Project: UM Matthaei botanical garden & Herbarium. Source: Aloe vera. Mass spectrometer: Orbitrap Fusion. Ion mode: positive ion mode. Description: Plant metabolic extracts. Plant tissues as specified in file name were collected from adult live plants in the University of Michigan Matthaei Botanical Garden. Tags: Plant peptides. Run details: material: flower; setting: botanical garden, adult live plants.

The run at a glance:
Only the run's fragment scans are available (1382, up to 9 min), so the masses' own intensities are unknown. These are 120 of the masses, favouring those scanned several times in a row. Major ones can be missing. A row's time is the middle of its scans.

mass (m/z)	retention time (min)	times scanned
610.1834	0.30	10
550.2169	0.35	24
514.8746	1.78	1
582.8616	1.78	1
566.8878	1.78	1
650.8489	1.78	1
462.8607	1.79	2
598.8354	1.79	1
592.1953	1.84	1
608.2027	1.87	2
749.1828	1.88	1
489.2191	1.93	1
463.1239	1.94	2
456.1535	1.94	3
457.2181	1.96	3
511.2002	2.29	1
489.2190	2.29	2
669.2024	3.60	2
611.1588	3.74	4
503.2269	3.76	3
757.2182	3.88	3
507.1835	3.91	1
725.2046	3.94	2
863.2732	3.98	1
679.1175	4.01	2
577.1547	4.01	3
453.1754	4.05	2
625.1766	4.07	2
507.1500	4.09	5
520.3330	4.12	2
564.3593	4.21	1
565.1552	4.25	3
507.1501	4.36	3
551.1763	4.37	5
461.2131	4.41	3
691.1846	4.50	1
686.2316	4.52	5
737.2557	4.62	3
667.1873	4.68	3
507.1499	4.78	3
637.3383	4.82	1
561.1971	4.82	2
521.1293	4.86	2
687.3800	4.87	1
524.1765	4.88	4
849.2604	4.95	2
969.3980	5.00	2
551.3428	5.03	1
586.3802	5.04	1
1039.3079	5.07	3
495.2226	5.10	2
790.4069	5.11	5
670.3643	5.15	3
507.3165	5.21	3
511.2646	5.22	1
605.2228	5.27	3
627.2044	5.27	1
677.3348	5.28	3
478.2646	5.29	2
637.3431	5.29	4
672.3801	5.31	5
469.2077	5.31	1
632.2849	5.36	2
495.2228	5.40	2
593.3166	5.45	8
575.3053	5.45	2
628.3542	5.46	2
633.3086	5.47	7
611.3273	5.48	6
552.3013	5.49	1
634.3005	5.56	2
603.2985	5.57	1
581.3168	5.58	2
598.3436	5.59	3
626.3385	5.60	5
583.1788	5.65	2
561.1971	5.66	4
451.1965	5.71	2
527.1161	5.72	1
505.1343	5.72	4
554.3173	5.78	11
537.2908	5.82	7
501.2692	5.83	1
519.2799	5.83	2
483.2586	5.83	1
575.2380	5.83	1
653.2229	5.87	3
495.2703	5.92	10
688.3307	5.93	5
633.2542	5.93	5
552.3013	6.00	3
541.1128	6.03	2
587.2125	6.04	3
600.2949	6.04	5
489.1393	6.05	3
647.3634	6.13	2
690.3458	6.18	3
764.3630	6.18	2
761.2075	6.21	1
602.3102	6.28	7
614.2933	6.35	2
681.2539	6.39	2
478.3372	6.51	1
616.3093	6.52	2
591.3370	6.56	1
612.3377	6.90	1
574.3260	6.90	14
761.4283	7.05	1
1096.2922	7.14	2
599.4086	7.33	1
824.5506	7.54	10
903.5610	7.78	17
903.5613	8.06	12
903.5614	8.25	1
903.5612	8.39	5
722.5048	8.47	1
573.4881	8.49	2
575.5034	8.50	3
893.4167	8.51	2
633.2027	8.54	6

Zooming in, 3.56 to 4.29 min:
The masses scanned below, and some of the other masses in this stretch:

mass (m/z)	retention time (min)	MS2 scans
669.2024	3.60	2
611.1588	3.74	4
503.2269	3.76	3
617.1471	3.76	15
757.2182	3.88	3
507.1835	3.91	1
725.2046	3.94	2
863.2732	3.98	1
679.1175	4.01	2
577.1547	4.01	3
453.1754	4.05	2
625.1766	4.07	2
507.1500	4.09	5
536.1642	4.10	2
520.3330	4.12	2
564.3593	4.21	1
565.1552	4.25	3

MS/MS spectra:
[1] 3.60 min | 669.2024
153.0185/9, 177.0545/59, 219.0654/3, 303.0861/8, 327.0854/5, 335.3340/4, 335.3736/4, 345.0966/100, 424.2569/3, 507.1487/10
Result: The ion is C30H37O17+. Estimated probability 0.96.
Peak assignments:
  m/z 153.0185 C7H5O4+
  m/z 177.0545 C10H9O3+
  m/z 303.0861 C16H15O6+
  m/z 327.0854 C18H15O6+
  m/z 345.0966 C18H17O7+
  m/z 507.1487 C24H27O12+

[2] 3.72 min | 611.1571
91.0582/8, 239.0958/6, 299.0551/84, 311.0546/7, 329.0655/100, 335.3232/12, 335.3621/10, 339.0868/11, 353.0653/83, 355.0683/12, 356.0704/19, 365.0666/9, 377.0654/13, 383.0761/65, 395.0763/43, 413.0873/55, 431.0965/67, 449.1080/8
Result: The ion is C27H31O16+. Estimated probability 1.00. Likely class: Flavonoids.
Peak assignments:
  m/z 299.0551 C16H11O6+
  m/z 311.0546 C17H11O6+
  m/z 329.0655 C17H13O7+
  m/z 339.0868 C19H15O6+
  m/z 353.0653 C19H13O7+
  m/z 383.0761 C20H15O8+
  m/z 413.0873 C21H17O9+
  m/z 431.0965 C21H19O10+
  m/z 449.1080 C21H21O11+

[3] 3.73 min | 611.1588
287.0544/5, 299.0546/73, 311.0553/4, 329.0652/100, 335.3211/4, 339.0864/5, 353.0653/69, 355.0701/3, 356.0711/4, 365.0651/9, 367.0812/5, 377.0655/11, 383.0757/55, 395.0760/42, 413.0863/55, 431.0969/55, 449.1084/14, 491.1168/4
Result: The ion is C27H31O16+. Estimated probability 1.00. Likely class: Flavonoids.
Peak assignments:
  m/z 287.0544 C15H11O6+
  m/z 299.0546 C16H11O6+
  m/z 329.0652 C17H13O7+
  m/z 339.0864 C19H15O6+
  m/z 353.0653 C19H13O7+
  m/z 367.0812 C20H15O7+
  m/z 383.0757 C20H15O8+
  m/z 413.0863 C21H17O9+
  m/z 431.0969 C21H19O10+
  m/z 449.1084 C21H21O11+

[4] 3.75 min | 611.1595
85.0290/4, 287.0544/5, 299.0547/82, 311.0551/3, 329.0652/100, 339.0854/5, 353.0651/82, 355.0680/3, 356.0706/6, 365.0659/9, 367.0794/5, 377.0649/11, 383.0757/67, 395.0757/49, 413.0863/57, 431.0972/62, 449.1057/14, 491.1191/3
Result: The ion is C27H31O16+. Estimated probability 1.00. Likely class: Flavonoids.
Peak assignments:
  m/z 287.0544 C15H11O6+
  m/z 299.0547 C16H11O6+
  m/z 329.0652 C17H13O7+
  m/z 339.0854 C19H15O6+
  m/z 353.0651 C19H13O7+
  m/z 383.0757 C20H15O8+
  m/z 413.0863 C21H17O9+
  m/z 431.0972 C21H19O10+

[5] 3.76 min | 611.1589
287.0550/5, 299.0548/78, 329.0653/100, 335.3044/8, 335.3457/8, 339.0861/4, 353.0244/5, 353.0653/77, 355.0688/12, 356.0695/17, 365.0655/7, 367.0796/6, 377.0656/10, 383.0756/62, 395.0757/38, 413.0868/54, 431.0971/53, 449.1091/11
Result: The ion is C27H31O16+. Estimated probability 1.00. Likely class: Flavonoids.
Peak assignments:
  m/z 287.0550 C15H11O6+
  m/z 299.0548 C16H11O6+
  m/z 329.0653 C17H13O7+
  m/z 339.0861 C19H15O6+
  m/z 353.0653 C19H13O7+
  m/z 383.0756 C20H15O8+
  m/z 413.0868 C21H17O9+
  m/z 431.0971 C21H19O10+
  m/z 449.1091 C21H21O11+

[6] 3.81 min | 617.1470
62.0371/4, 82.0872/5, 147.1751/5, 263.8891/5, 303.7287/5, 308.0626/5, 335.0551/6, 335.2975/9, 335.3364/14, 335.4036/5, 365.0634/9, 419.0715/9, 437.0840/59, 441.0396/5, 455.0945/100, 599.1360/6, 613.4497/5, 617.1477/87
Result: Saponarin, O=c1cc(-c2ccc(O)cc2)oc2cc(OC3OC(CO)C(O)C(O)C3O)c(C3OC(CO)C(O)C(O)C3O)c(O)c12 or a close isomer (C27H30O15, [M+Na]+). Estimated probability 0.93. Likely class: Flavonoids. This scan alone may not settle the call.
Peak assignments:
  m/z 335.0551 C19H11O6+
  m/z 365.0634 C18H14NaO7+
  m/z 437.0840 C21H18NaO9+
  m/z 455.0945 C21H20NaO10+
  m/z 599.1360 C27H28NaO14+ (loss of H2O)
  m/z 617.1477 precursor

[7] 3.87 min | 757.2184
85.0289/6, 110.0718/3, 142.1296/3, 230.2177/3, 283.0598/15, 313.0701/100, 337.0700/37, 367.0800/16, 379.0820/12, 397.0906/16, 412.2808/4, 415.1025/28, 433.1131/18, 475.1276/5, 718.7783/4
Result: The ion is C33H41O20+. Estimated probability 1.00. Likely class: Flavonoids.
Peak assignments:
  m/z 85.0289 C4H5O2+
  m/z 283.0598 C16H11O5+
  m/z 313.0701 C17H13O6+
  m/z 337.0700 C19H13O6+
  m/z 367.0800 C20H15O7+
  m/z 379.0820 C21H15O7+
  m/z 397.0906 C21H17O8+
  m/z 415.1025 C21H19O9+
  m/z 433.1131 C21H21O10+
  m/z 475.1276 C16H27O16+

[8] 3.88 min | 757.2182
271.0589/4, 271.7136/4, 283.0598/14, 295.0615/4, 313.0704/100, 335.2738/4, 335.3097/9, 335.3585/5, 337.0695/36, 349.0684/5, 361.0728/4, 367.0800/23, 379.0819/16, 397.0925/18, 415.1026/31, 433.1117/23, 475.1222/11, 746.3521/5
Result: The ion is C33H41O20+. Estimated probability 1.00. Likely class: Flavonoids.
Peak assignments:
  m/z 283.0598 C16H11O5+
  m/z 295.0615 C17H11O5+
  m/z 313.0704 C17H13O6+
  m/z 337.0695 C19H13O6+
  m/z 361.0728 C21H13O6+
  m/z 367.0800 C20H15O7+
  m/z 379.0819 C21H15O7+
  m/z 397.0925 C21H17O8+
  m/z 415.1026 C21H19O9+
  m/z 433.1117 C21H21O10+
  m/z 475.1222 C23H23O11+

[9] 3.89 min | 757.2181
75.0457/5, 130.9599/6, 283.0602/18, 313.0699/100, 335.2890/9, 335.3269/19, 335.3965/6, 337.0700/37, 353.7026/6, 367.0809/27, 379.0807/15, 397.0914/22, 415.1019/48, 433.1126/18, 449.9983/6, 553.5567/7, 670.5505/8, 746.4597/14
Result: The ion is C33H41O20+. Estimated probability 1.00. Likely class: Flavonoids.
Peak assignments:
  m/z 283.0602 C16H11O5+
  m/z 313.0699 C17H13O6+
  m/z 337.0700 C19H13O6+
  m/z 367.0809 C20H15O7+
  m/z 379.0807 C21H15O7+
  m/z 397.0914 C21H17O8+
  m/z 415.1019 C21H19O9+
  m/z 433.1126 C21H21O10+

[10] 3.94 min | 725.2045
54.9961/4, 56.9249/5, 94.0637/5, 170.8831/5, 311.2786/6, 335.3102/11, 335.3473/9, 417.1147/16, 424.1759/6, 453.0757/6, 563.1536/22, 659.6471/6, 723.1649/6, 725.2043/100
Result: Best ion formula, uncertain: C36H37O16+. This scan alone may not settle the call.

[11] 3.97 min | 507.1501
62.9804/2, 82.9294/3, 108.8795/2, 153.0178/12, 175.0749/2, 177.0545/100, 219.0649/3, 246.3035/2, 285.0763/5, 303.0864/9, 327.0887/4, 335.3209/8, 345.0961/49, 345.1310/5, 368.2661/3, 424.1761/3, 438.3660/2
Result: Likely formula C24H26O12 ([M+H]+, ion C24H27O12+). Estimated probability 0.98. Likely class: Flavonoids.
Peak assignments:
  m/z 153.0178 C7H5O4+
  m/z 177.0545 C10H9O3+
  m/z 285.0763 C16H13O5+
  m/z 303.0864 C16H15O6+
  m/z 345.0961 C18H17O7+

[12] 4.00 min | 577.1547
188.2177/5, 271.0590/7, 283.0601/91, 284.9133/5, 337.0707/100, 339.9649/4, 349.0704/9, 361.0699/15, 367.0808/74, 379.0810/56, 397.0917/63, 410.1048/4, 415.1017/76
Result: The ion is C27H29O14+. Estimated probability 1.00. Likely class: Flavonoids.
Peak assignments:
  m/z 271.0590 C15H11O5+
  m/z 283.0601 C16H11O5+
  m/z 337.0707 C19H13O6+
  m/z 349.0704 C20H13O6+
  m/z 367.0808 C20H15O7+
  m/z 379.0810 C21H15O7+
  m/z 397.0917 C21H17O8+
  m/z 415.1017 C21H19O9+

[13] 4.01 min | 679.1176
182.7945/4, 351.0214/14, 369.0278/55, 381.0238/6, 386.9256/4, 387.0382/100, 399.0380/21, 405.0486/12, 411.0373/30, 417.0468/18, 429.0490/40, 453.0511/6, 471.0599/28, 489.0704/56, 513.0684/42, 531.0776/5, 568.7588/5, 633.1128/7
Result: Not annotated.

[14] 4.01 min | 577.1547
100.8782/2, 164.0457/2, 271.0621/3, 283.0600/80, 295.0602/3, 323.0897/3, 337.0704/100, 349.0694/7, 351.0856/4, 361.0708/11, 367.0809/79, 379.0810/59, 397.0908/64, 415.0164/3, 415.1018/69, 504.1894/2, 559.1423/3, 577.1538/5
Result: The ion is C27H29O14+. Estimated probability 1.00. Likely class: Flavonoids.
Peak assignments:
  m/z 283.0600 C16H11O5+
  m/z 337.0704 C19H13O6+
  m/z 349.0694 C20H13O6+
  m/z 351.0856 C20H15O6+
  m/z 367.0809 C20H15O7+
  m/z 379.0810 C21H15O7+
  m/z 397.0908 C21H17O8+
  m/z 415.1018 C21H19O9+
  m/z 577.1538 precursor

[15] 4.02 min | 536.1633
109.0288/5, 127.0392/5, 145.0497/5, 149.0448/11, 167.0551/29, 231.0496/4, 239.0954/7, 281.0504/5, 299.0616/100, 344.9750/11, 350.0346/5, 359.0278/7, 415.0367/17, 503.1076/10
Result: Reads as siloxane background ion. Estimated probability 0.95.

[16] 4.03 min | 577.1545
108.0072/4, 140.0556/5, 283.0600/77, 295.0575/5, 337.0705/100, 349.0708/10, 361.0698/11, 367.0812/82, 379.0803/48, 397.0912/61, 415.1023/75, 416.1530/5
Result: The ion is C27H29O14+. Estimated probability 1.00. Likely class: Flavonoids.
Peak assignments:
  m/z 283.0600 C16H11O5+
  m/z 337.0705 C19H13O6+
  m/z 349.0708 C20H13O6+
  m/z 367.0812 C20H15O7+
  m/z 379.0803 C21H15O7+
  m/z 397.0912 C21H17O8+
  m/z 415.1023 C21H19O9+

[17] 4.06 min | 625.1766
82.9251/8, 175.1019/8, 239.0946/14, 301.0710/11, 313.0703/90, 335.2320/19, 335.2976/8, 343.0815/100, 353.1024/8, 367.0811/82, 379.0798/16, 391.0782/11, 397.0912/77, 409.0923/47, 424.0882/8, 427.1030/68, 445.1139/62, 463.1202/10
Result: The ion is C28H33O16+. Estimated probability 1.00. Likely class: Flavonoids.
Peak assignments:
  m/z 301.0710 C16H13O6+
  m/z 313.0703 C17H13O6+
  m/z 343.0815 C18H15O7+
  m/z 353.1024 C20H17O6+
  m/z 367.0811 C20H15O7+
  m/z 397.0912 C21H17O8+
  m/z 427.1030 C22H19O9+
  m/z 445.1139 C22H21O10+

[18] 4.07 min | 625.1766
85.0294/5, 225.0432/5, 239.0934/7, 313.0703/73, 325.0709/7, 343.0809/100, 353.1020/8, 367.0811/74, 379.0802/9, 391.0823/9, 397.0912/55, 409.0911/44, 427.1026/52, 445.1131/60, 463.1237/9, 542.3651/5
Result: The ion is C28H33O16+. Estimated probability 1.00. Likely class: Flavonoids.
Peak assignments:
  m/z 85.0294 C4H5O2+
  m/z 313.0703 C17H13O6+
  m/z 325.0709 C18H13O6+
  m/z 343.0809 C18H15O7+
  m/z 353.1020 C20H17O6+
  m/z 367.0811 C20H15O7+
  m/z 397.0912 C21H17O8+
  m/z 427.1026 C22H19O9+
  m/z 445.1131 C22H21O10+
  m/z 463.1237 C22H23O11+

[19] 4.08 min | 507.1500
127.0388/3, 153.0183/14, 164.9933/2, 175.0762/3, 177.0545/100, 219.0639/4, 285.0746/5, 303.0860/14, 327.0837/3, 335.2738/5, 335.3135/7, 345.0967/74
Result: Likely formula C24H26O12 ([M+H]+, ion C24H27O12+). Estimated probability 0.99. Likely class: Flavonoids.
Peak assignments:
  m/z 153.0183 C7H5O4+
  m/z 177.0545 C10H9O3+
  m/z 285.0746 C16H13O5+
  m/z 303.0860 C16H15O6+
  m/z 345.0967 C18H17O7+

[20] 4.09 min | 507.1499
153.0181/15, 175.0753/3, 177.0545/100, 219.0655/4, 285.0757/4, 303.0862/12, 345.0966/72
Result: The ion is C24H27O12+. Estimated probability 1.00. Likely class: Flavonoids.
Peak assignments:
  m/z 153.0181 C7H5O4+
  m/z 177.0545 C10H9O3+
  m/z 303.0862 C16H15O6+
  m/z 345.0966 C18H17O7+

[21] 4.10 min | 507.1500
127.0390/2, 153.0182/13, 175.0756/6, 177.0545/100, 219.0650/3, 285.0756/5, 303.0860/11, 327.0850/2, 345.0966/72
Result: The ion is C24H27O12+. Estimated probability 1.00. Likely class: Flavonoids.
Peak assignments:
  m/z 153.0182 C7H5O4+
  m/z 175.0756 C11H11O2+
  m/z 177.0545 C10H9O3+
  m/z 285.0756 C16H13O5+
  m/z 303.0860 C16H15O6+
  m/z 345.0966 C18H17O7+

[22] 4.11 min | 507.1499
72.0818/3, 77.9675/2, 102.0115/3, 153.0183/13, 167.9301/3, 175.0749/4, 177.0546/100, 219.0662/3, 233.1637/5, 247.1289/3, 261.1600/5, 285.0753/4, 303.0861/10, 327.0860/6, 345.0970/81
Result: Likely formula C24H26O12 ([M+H]+, ion C24H27O12+). Estimated probability 0.99. Likely class: Flavonoids.
Peak assignments:
  m/z 153.0183 C7H5O4+
  m/z 175.0749 C11H11O2+
  m/z 177.0546 C10H9O3+
  m/z 285.0753 C16H13O5+
  m/z 303.0861 C16H15O6+
  m/z 327.0860 C18H15O6+
  m/z 345.0970 C18H17O7+

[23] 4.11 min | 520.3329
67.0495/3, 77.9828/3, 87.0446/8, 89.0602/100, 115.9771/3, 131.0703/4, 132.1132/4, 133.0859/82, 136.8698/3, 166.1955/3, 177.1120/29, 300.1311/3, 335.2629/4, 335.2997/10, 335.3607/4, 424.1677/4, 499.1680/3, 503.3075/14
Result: C22H46O12, [M+NH4]+: undecaethylene glycol or an isomer (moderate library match). C(COCCOCCOCCOCCOCCOCCOCCOCCO)OCCOCCO. Belongs to Organooxygen compounds.
Peak assignments:
  m/z 87.0446 C4H7O2+
  m/z 89.0602 C4H9O2+
  m/z 131.0703 C6H11O3+
  m/z 133.0859 C6H13O3+
  m/z 177.1120 C8H17O4+
  m/z 503.3075 C22H47O12+ (loss of NH3)

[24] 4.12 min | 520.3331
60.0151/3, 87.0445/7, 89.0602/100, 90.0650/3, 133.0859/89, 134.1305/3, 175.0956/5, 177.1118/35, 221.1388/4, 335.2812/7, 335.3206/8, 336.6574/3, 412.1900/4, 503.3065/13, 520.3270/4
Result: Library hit: undecaethylene glycol; C22H46O12; [M+NH4]+; OCCOCCOCCOCCOCCOCCOCCOCCOCCOCCOCCO. (Organic oxygen compounds / Organooxygen compounds).
Peak assignments:
  m/z 87.0445 C4H7O2+
  m/z 89.0602 C4H9O2+ from *CCOCCO
  m/z 133.0859 C6H13O3+ from *CCOCCOCCO
  m/z 177.1118 C8H17O4+ from *CCOCCOCCOCCO
  m/z 221.1388 C10H21O5+ from *CCOCCOCCOCCOCCO
  m/z 503.3065 C22H47O12+ (loss of NH3)

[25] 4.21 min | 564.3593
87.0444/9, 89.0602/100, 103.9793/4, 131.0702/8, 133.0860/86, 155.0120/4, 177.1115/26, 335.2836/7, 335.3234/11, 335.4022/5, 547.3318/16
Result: C24H50O13, [M+NH4]+: dodecaethylene glycol or an isomer (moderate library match). OCCOCCOCCOCCOCCOCCOCCOCCOCCOCCOCCOCCO. (Organic oxygen compounds > Organooxygen compounds).
Peak assignments:
  m/z 87.0444 C4H7O2+
  m/z 89.0602 C4H9O2+
  m/z 131.0702 C6H11O3+
  m/z 133.0860 C6H13O3+
  m/z 177.1115 C8H17O4+
  m/z 547.3318 C24H51O13+ (loss of NH3)

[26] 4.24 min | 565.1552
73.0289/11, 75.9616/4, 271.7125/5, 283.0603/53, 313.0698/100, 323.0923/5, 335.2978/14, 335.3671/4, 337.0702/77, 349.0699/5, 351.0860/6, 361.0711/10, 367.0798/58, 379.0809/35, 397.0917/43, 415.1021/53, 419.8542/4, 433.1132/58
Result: Likely formula C26H28O14 ([M+H]+, ion C26H29O14+). Estimated probability 0.96.
Peak assignments:
  m/z 73.0289 C3H5O2+
  m/z 283.0603 C16H11O5+
  m/z 313.0698 C17H13O6+
  m/z 323.0923 C19H15O5+
  m/z 337.0702 C19H13O6+
  m/z 351.0860 C20H15O6+
  m/z 367.0798 C20H15O7+
  m/z 397.0917 C21H17O8+
  m/z 415.1021 C21H19O9+
  m/z 433.1132 C21H21O10+
Structure candidates for C26H28O14 [M+H]+, most likely first:
  O=c1cc(-c2ccc(O)cc2)oc2c(C3OC(CO)C(O)C(O)C3OC3OCC(O)C(O)C3O)c(O)cc(O)c12: 0.34
  Isovitexin 2''-O-arabinoside, O=c1cc(-c2ccc(O)cc2)oc2cc(O)c(C3OC(CO)C(O)C(O)C3OC3OCC(O)C(O)C3O)c(O)c12: 0.13
  none of these: 0.53

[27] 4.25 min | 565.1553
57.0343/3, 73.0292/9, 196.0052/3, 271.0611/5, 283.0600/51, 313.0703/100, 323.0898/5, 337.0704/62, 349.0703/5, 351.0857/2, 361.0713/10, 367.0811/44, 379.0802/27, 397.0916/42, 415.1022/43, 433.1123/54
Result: Likely formula C26H28O14 ([M+H]+, ion C26H29O14+). Estimated probability 0.97.
Peak assignments:
  m/z 73.0292 C3H5O2+
  m/z 271.0611 C15H11O5+
  m/z 283.0600 C16H11O5+
  m/z 313.0703 C17H13O6+
  m/z 337.0704 C19H13O6+
  m/z 367.0811 C20H15O7+
  m/z 397.0916 C21H17O8+
  m/z 415.1022 C21H19O9+
  m/z 433.1123 C21H21O10+
Structure candidates for C26H28O14 [M+H]+, most likely first:
  O=c1cc(-c2ccc(O)cc2)oc2c(C3OC(CO)C(O)C(O)C3OC3OCC(O)C(O)C3O)c(O)cc(O)c12: 0.34
  Isovitexin 2''-O-arabinoside, O=c1cc(-c2ccc(O)cc2)oc2cc(O)c(C3OC(CO)C(O)C(O)C3OC3OCC(O)C(O)C3O)c(O)c12: 0.13
  none of these: 0.53

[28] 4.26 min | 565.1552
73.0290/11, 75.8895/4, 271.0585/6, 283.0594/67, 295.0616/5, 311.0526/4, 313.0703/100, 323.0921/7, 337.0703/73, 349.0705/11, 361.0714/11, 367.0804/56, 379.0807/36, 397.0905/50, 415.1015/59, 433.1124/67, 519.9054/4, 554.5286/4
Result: Likely formula C26H28O14 ([M+H]+, ion C26H29O14+). Estimated probability 0.97.
Peak assignments:
  m/z 73.0290 C3H5O2+
  m/z 283.0594 C16H11O5+
  m/z 295.0616 C17H11O5+
  m/z 313.0703 C17H13O6+
  m/z 323.0921 C19H15O5+
  m/z 337.0703 C19H13O6+
  m/z 367.0804 C20H15O7+
  m/z 397.0905 C21H17O8+
  m/z 415.1015 C21H19O9+
  m/z 433.1124 C21H21O10+
Structure candidates for C26H28O14 [M+H]+, most likely first:
  O=c1cc(-c2ccc(O)cc2)oc2c(C3OC(CO)C(O)C(O)C3OC3OCC(O)C(O)C3O)c(O)cc(O)c12: 0.34
  Isovitexin 2''-O-arabinoside, O=c1cc(-c2ccc(O)cc2)oc2cc(O)c(C3OC(CO)C(O)C(O)C3OC3OCC(O)C(O)C3O)c(O)c12: 0.13
  none of these: 0.53

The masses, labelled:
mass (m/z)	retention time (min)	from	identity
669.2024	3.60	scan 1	C30H37O17+
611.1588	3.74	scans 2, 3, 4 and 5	C27H31O16+
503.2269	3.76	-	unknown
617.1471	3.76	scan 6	likely Saponarin or an isomer, C27H30O15 [M+Na]+
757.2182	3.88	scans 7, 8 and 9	C33H41O20+
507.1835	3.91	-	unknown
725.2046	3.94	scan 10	tentatively C36H37O16+
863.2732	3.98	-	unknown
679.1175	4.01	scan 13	unknown
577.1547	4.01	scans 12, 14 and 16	C27H29O14+
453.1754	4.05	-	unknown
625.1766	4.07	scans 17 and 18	C28H33O16+
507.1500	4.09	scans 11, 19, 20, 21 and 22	probably C24H26O12 [M+H]+
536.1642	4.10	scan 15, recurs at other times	probably a siloxane background ion (perhaps background, or a peak's tail)
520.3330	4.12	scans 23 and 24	putatively undecaethylene glycol, C22H46O12 [M+NH4]+, usually a lab contaminant
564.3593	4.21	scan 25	tentatively dodecaethylene glycol or an isomer, C24H50O13 [M+NH4]+, usually a lab contaminant
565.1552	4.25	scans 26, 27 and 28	probably C26H28O14 [M+H]+